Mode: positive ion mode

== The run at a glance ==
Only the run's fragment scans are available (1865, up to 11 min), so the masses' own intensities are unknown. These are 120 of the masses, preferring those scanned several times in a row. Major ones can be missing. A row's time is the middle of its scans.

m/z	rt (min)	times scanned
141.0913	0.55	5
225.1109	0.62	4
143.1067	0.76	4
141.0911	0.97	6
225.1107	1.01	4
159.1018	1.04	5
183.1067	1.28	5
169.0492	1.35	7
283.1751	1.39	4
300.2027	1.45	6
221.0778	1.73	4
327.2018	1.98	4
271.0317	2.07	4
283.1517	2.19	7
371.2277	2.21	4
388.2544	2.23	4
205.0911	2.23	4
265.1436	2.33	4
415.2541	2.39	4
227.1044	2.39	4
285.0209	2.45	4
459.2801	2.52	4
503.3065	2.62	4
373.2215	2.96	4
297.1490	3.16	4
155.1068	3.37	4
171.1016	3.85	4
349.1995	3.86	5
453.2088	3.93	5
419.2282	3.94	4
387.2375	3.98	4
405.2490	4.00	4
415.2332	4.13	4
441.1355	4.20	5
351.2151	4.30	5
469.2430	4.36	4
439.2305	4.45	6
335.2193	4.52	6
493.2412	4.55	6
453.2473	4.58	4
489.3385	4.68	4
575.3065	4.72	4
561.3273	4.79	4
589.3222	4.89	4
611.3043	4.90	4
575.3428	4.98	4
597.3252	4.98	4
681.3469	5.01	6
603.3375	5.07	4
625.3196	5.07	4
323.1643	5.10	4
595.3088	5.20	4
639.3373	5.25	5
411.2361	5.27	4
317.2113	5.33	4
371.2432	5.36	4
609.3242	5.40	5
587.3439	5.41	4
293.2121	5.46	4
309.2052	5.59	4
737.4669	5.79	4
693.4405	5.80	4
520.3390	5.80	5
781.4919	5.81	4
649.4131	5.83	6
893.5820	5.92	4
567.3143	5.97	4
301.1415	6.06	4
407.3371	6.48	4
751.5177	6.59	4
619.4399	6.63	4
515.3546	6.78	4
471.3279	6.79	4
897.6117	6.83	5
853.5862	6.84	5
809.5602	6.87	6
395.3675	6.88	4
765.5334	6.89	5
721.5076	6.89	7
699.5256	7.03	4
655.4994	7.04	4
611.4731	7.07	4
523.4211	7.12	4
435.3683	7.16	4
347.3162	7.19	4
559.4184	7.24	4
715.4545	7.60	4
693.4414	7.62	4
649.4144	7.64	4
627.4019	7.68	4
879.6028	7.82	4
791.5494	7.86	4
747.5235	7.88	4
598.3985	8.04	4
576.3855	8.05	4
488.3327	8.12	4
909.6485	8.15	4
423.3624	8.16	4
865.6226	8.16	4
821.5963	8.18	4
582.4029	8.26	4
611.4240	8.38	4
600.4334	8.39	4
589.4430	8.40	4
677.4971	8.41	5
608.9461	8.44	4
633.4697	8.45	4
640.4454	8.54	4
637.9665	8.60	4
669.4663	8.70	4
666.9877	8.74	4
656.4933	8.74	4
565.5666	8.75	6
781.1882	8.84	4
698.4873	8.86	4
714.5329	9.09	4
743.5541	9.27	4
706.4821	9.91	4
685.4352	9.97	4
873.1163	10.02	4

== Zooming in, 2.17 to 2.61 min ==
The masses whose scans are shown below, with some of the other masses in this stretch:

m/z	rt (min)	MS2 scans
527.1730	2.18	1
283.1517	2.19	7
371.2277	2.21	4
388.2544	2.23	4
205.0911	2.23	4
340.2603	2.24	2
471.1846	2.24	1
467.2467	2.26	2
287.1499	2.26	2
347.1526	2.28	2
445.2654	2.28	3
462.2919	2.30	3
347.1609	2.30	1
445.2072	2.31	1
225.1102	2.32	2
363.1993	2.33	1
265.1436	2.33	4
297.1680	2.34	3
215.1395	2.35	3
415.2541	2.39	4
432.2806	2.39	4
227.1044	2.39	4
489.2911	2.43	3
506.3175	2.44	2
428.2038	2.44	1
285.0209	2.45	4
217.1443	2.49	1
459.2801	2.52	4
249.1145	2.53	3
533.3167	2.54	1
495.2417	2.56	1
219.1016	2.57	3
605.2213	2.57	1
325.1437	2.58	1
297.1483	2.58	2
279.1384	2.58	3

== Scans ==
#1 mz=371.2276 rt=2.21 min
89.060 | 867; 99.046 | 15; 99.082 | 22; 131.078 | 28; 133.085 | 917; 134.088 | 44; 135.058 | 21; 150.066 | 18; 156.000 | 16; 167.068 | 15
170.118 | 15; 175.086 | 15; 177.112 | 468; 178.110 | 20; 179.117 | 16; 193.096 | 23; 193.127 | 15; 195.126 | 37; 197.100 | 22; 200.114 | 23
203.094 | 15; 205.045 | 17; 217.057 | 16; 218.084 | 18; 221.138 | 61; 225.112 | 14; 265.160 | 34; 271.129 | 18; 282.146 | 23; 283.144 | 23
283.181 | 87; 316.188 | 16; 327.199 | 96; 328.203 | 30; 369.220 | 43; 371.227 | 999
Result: Likely Octaethylene glycol, OCCOCCOCCOCCOCCOCCOCCOCCO (C16H34O9, [M+H]+).
Ranked candidates for C16H34O9 [M+H]+:
Octaethylene glycol, OCCOCCOCCOCCOCCOCCOCCOCCO (88%)
none of these (12%)

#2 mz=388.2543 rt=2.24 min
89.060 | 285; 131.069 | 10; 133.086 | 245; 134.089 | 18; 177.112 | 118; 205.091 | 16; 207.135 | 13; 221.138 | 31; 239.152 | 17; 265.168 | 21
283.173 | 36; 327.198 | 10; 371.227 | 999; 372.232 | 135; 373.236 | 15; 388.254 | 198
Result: Appears at about the same time as scan 1, and together they fit one molecule, C16H34O9, as [M+H]+ there and [M+NH4]+ here. Best structure, with high confidence: Octaethylene glycol, OCCOCCOCCOCCOCCOCCOCCOCCO (C16H34O9, [M+NH4]+).
Ranked candidates for C16H34O9 [M+NH4]+:
Octaethylene glycol, OCCOCCOCCOCCOCCOCCOCCOCCO (91%)
none of these (9%)

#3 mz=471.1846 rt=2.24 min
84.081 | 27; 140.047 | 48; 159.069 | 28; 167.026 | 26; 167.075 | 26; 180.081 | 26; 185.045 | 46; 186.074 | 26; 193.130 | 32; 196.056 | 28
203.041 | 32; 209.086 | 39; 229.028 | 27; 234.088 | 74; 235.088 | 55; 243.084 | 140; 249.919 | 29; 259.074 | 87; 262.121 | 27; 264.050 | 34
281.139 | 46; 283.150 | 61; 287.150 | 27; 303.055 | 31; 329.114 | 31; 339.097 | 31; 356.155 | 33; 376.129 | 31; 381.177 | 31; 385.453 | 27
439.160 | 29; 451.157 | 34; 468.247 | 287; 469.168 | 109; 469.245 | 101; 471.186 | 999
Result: Tentative composition C20H32NaO11+. This ion alone may not settle the call.

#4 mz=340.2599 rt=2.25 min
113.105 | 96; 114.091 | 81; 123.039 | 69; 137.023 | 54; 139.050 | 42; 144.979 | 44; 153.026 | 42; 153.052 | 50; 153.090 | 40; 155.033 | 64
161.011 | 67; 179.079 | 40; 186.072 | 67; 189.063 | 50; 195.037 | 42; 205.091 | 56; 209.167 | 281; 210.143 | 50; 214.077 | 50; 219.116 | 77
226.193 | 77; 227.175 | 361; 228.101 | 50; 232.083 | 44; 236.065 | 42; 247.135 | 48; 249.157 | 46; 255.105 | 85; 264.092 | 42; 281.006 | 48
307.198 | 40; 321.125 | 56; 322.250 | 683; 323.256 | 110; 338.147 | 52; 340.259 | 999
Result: Tentative composition C18H34N3O3+.
Ranked candidates for C18H33N3O3 [M+H]+:
O=C1CCCCCNC(=O)CCCCCNC(=O)CCCCCN1 (44%)
none of these (56%)

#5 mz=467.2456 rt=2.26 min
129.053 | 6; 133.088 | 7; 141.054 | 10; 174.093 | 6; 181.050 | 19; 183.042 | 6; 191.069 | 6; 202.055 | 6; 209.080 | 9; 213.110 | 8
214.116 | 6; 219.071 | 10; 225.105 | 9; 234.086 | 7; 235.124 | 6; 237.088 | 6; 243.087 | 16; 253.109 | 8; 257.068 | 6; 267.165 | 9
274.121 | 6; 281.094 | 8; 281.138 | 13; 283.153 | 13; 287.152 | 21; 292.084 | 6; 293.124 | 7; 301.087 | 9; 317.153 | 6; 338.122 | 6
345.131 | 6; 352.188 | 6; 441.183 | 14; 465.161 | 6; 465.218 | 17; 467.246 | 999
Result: Composition C19H40NaO11+; not identified further. This ion alone may not settle the call.

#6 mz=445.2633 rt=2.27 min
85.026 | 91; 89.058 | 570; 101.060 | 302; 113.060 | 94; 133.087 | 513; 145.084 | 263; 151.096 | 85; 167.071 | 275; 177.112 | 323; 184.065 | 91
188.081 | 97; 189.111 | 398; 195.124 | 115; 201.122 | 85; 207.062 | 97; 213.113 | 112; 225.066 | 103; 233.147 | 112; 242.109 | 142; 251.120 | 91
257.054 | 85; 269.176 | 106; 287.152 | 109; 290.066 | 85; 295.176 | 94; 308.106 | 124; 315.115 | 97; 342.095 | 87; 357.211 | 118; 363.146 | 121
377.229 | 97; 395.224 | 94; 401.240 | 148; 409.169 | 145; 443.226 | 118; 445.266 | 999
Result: Tentative composition C19H41O11+. This scan alone may not settle the call.

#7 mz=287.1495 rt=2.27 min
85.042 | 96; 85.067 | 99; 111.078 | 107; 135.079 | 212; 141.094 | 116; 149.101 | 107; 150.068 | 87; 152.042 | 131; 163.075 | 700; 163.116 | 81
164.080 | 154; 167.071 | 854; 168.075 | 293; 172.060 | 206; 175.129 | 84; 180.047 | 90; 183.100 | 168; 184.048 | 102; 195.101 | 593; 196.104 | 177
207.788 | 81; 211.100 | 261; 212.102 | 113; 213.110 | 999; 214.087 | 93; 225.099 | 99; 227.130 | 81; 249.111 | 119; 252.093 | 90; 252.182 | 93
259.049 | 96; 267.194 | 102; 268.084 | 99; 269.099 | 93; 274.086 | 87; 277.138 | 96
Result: Tentative composition C14H23O6+. This scan alone may not settle the call.

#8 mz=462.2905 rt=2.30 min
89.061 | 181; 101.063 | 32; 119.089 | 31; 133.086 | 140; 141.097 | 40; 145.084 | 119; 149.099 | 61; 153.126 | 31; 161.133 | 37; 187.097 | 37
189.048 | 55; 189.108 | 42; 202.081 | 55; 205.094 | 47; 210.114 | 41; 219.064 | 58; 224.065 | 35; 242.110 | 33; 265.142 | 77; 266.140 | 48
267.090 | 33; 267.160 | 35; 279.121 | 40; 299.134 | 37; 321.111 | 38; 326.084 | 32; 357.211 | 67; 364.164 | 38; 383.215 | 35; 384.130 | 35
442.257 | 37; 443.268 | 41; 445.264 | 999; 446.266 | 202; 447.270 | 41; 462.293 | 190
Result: Likely formula C19H40O11 ([M+NH4]+, ion C19H44NO11+). Likely class: Glycerolipids. This scan alone may not settle the call.

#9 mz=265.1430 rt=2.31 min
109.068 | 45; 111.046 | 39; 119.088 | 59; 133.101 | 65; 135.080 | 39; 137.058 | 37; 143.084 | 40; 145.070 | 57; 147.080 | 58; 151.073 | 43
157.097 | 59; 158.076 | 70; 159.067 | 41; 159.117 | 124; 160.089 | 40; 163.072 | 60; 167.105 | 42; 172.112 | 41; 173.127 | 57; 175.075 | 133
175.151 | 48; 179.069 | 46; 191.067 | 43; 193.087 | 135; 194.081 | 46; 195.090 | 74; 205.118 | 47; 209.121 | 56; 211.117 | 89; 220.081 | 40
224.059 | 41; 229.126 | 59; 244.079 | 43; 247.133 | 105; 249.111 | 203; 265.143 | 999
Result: Likely formula C15H20O4 ([M+H]+, ion C15H21O4+).

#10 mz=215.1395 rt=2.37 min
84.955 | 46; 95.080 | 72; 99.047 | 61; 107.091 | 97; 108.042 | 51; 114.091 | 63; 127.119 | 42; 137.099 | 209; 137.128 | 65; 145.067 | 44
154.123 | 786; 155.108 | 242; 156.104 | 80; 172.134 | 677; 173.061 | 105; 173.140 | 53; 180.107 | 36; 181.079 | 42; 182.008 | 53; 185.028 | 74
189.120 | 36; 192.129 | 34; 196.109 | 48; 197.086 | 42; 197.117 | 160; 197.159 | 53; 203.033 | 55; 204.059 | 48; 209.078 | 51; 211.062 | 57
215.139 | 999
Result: Composition C10H19N2O3+; not identified further. This scan alone may not settle the call.

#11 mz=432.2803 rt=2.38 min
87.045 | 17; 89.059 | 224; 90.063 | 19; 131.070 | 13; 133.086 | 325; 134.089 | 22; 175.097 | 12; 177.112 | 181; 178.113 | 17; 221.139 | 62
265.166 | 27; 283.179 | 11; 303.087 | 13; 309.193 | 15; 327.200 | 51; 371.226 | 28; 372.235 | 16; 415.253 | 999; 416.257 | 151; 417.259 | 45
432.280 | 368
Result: Likely Nonaethylene glycol, OCCOCCOCCOCCOCCOCCOCCOCCOCCO (C18H38O10, [M+NH4]+). Likely class: Organooxygen compounds.
Ranked candidates for C18H38O10 [M+NH4]+:
Nonaethylene glycol, OCCOCCOCCOCCOCCOCCOCCOCCOCCO (87%)
none of these (13%)

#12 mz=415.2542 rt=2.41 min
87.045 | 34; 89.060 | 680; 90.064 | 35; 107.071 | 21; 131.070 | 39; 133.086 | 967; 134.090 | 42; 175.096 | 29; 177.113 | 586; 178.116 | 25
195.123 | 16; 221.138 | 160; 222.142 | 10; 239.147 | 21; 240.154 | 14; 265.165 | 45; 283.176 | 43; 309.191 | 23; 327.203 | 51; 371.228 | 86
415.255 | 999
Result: Elutes with scan 11, and the two masses fit one molecule, C18H38O10, as [M+NH4]+ there and [M+H]+ here. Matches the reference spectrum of Nonaethylene glycol. Formula C18H38O10, ion [M+H]+, structure OCCOCCOCCOCCOCCOCCOCCOCCOCCO.

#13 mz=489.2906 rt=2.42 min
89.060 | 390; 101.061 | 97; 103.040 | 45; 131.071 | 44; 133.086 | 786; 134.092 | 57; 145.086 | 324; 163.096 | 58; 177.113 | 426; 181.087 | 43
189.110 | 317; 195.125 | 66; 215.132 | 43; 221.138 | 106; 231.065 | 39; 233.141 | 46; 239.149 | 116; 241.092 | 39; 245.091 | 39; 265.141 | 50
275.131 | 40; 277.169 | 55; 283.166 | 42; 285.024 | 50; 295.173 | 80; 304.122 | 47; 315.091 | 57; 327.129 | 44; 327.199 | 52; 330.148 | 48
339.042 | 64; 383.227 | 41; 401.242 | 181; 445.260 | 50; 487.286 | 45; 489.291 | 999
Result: Tentative composition C21H45O12+.
Ranked candidates for C21H44O12 [M+H]+:
OCCOCCOCC(COCCOCCO)(COCCOCCO)COCCOCCO (38%)
OCCOCCOCCOCC(COCCOCCOCCO)OCCOCCOCCO (5%)
COC(O)COCCOCCOCCOCCOCCOCCOCCOCCOCCO (4%)
none of these (53%)

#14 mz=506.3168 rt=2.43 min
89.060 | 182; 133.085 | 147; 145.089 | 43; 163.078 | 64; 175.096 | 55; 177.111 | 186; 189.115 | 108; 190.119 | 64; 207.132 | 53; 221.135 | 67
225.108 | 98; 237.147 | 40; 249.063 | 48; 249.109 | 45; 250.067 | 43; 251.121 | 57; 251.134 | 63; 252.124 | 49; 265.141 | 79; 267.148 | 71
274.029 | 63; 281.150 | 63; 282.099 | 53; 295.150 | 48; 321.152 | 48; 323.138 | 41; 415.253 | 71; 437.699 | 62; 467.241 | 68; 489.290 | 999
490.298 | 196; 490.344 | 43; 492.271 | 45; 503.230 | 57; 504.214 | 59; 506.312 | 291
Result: Tentative composition C21H48NO12+. This ion alone may not settle the call.

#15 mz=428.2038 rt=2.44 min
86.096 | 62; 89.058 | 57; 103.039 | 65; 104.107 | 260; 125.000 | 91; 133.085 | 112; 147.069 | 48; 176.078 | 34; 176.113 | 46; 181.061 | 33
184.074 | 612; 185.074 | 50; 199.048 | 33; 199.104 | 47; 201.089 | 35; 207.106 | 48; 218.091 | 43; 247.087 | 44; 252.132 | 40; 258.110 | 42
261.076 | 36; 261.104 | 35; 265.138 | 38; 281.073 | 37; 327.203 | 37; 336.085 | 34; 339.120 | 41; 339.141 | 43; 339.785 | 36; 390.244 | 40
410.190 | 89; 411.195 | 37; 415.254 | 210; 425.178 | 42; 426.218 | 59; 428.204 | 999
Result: Tentative composition C17H35NO9P+. This scan alone may not settle the call.

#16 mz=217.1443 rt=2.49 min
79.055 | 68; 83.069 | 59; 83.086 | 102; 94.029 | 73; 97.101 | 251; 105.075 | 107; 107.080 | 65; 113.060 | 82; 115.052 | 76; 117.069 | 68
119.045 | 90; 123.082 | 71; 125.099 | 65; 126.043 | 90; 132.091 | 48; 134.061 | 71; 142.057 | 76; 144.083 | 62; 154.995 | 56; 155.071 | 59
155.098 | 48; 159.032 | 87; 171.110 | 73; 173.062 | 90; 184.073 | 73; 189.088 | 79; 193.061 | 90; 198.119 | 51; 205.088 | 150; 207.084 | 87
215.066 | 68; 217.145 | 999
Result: Small ions: 113.060 C6H9O2+, 97.101 C7H13+.

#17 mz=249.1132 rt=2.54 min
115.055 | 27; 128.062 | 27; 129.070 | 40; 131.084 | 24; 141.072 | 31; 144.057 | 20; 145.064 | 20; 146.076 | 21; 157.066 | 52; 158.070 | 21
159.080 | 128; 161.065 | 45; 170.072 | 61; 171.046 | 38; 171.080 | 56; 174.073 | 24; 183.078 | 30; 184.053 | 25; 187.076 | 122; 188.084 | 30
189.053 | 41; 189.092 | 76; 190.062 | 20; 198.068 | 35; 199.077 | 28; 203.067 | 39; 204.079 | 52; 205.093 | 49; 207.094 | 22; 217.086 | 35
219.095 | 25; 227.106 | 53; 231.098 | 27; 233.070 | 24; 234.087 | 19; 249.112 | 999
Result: Composition C14H17O4+; not identified further. This scan alone may not settle the call.

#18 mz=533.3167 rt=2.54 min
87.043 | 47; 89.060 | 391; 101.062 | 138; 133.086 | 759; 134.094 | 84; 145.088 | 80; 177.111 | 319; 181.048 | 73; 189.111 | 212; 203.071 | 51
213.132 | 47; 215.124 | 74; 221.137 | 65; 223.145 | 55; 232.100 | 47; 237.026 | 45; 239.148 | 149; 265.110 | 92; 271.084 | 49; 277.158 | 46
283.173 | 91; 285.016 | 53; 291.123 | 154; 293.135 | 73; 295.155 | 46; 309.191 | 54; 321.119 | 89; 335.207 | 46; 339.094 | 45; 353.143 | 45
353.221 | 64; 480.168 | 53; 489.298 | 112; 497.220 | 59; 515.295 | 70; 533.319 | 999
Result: Small ions: 133.086 C6H13O3+, 89.060 C4H9O2+.

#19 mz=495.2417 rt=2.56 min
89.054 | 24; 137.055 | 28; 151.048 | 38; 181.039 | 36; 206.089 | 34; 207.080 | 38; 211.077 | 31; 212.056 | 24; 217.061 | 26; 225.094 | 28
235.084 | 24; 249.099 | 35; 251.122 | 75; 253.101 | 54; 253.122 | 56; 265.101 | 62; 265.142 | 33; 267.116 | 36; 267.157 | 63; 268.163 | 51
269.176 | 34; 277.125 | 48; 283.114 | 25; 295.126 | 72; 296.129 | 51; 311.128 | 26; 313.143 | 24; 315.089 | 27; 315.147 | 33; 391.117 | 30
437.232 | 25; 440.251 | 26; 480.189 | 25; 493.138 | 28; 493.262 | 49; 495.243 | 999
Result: Tentative composition C21H36N4NaO8+. This ion alone may not settle the call.

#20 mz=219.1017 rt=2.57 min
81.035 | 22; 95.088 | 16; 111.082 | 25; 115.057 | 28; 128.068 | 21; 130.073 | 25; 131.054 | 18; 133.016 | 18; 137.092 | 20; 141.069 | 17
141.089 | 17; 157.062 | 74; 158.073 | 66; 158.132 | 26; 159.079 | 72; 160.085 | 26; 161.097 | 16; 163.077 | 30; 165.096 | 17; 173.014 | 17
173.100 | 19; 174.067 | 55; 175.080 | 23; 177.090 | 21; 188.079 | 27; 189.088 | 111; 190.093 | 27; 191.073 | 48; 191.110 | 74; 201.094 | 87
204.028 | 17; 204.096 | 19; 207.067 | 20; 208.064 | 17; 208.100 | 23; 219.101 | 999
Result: Composition C13H15O3+; not identified further.

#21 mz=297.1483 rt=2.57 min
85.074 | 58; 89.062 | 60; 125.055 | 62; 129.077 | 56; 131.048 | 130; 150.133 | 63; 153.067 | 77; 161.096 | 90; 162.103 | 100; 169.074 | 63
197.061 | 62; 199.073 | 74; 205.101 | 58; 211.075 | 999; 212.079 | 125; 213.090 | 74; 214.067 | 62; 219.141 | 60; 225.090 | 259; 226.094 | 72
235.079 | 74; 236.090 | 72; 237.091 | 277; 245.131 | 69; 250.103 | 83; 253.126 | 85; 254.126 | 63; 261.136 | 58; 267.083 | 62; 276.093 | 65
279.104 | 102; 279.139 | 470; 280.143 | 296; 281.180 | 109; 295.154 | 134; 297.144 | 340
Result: Composition C19H21O3+; not identified further. This scan alone may not settle the call.

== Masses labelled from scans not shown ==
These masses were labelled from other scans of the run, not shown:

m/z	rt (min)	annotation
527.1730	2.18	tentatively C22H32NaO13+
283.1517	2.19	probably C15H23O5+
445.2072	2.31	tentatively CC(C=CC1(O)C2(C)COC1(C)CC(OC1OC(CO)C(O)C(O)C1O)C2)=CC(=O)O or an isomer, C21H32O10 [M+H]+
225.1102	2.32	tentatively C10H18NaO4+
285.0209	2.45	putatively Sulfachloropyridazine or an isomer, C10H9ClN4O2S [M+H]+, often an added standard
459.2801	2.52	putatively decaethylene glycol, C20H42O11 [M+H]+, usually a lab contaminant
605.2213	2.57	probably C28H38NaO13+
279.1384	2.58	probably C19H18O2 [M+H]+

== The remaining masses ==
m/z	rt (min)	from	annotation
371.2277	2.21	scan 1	likely Octaethylene glycol, C16H34O9 [M+H]+, usually a lab contaminant
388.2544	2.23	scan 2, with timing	probably [M+NH4]+ of the molecule that gives 371.2277 (likely Octaethylene glycol), usually a lab contaminant
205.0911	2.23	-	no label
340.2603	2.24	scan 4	tentatively C18H34N3O3+
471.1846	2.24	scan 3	tentatively C20H32NaO11+
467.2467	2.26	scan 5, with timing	probably [M+Na]+ of the molecule that gives 462.2919 (C19H40O11)
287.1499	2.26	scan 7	tentatively C14H23O6+
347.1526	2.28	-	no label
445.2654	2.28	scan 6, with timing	probably [M+H]+ of the molecule that gives 462.2919 (C19H40O11)
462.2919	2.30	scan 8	probably C19H40O11 [M+NH4]+
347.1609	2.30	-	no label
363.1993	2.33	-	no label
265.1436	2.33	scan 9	probably C15H20O4 [M+H]+
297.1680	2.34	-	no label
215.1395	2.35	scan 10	probably C10H19N2O3+
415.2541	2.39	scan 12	putatively Nonaethylene glycol, C18H38O10 [M+H]+, usually a lab contaminant
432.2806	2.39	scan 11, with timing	probably [M+NH4]+ of the molecule that gives 415.2541 (putatively Nonaethylene glycol), usually a lab contaminant
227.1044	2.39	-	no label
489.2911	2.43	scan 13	tentatively C21H45O12+, in a PEG-type series, so probably a contaminant
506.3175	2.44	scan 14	tentatively C21H48NO12+
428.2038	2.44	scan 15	tentatively C17H35NO9P+
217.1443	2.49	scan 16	no label
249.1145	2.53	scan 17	probably C14H17O4+
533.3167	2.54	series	probably a PEG-type polymer or detergent, in a series 44.026 Da apart in neutral mass
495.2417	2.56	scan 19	tentatively C21H36N4NaO8+
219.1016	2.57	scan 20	probably C13H15O3+
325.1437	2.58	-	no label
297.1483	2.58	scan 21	probably C19H21O3+

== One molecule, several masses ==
- At 2.21 min, 2 masses probably come from one molecule, likely Octaethylene glycol (C16H34O9), usually a lab contaminant: 371.2277 [M+H]+ and 388.2544 [M+NH4]+.
- At 2.30 min, 3 masses probably come from one molecule, C19H40O11: 462.2919 [M+NH4]+, 445.2654 [M+H]+ and 467.2467 [M+Na]+.
- At 2.39 min, 2 masses probably come from one molecule, putatively Nonaethylene glycol (C18H38O10), usually a lab contaminant: 415.2541 [M+H]+ and 432.2806 [M+NH4]+.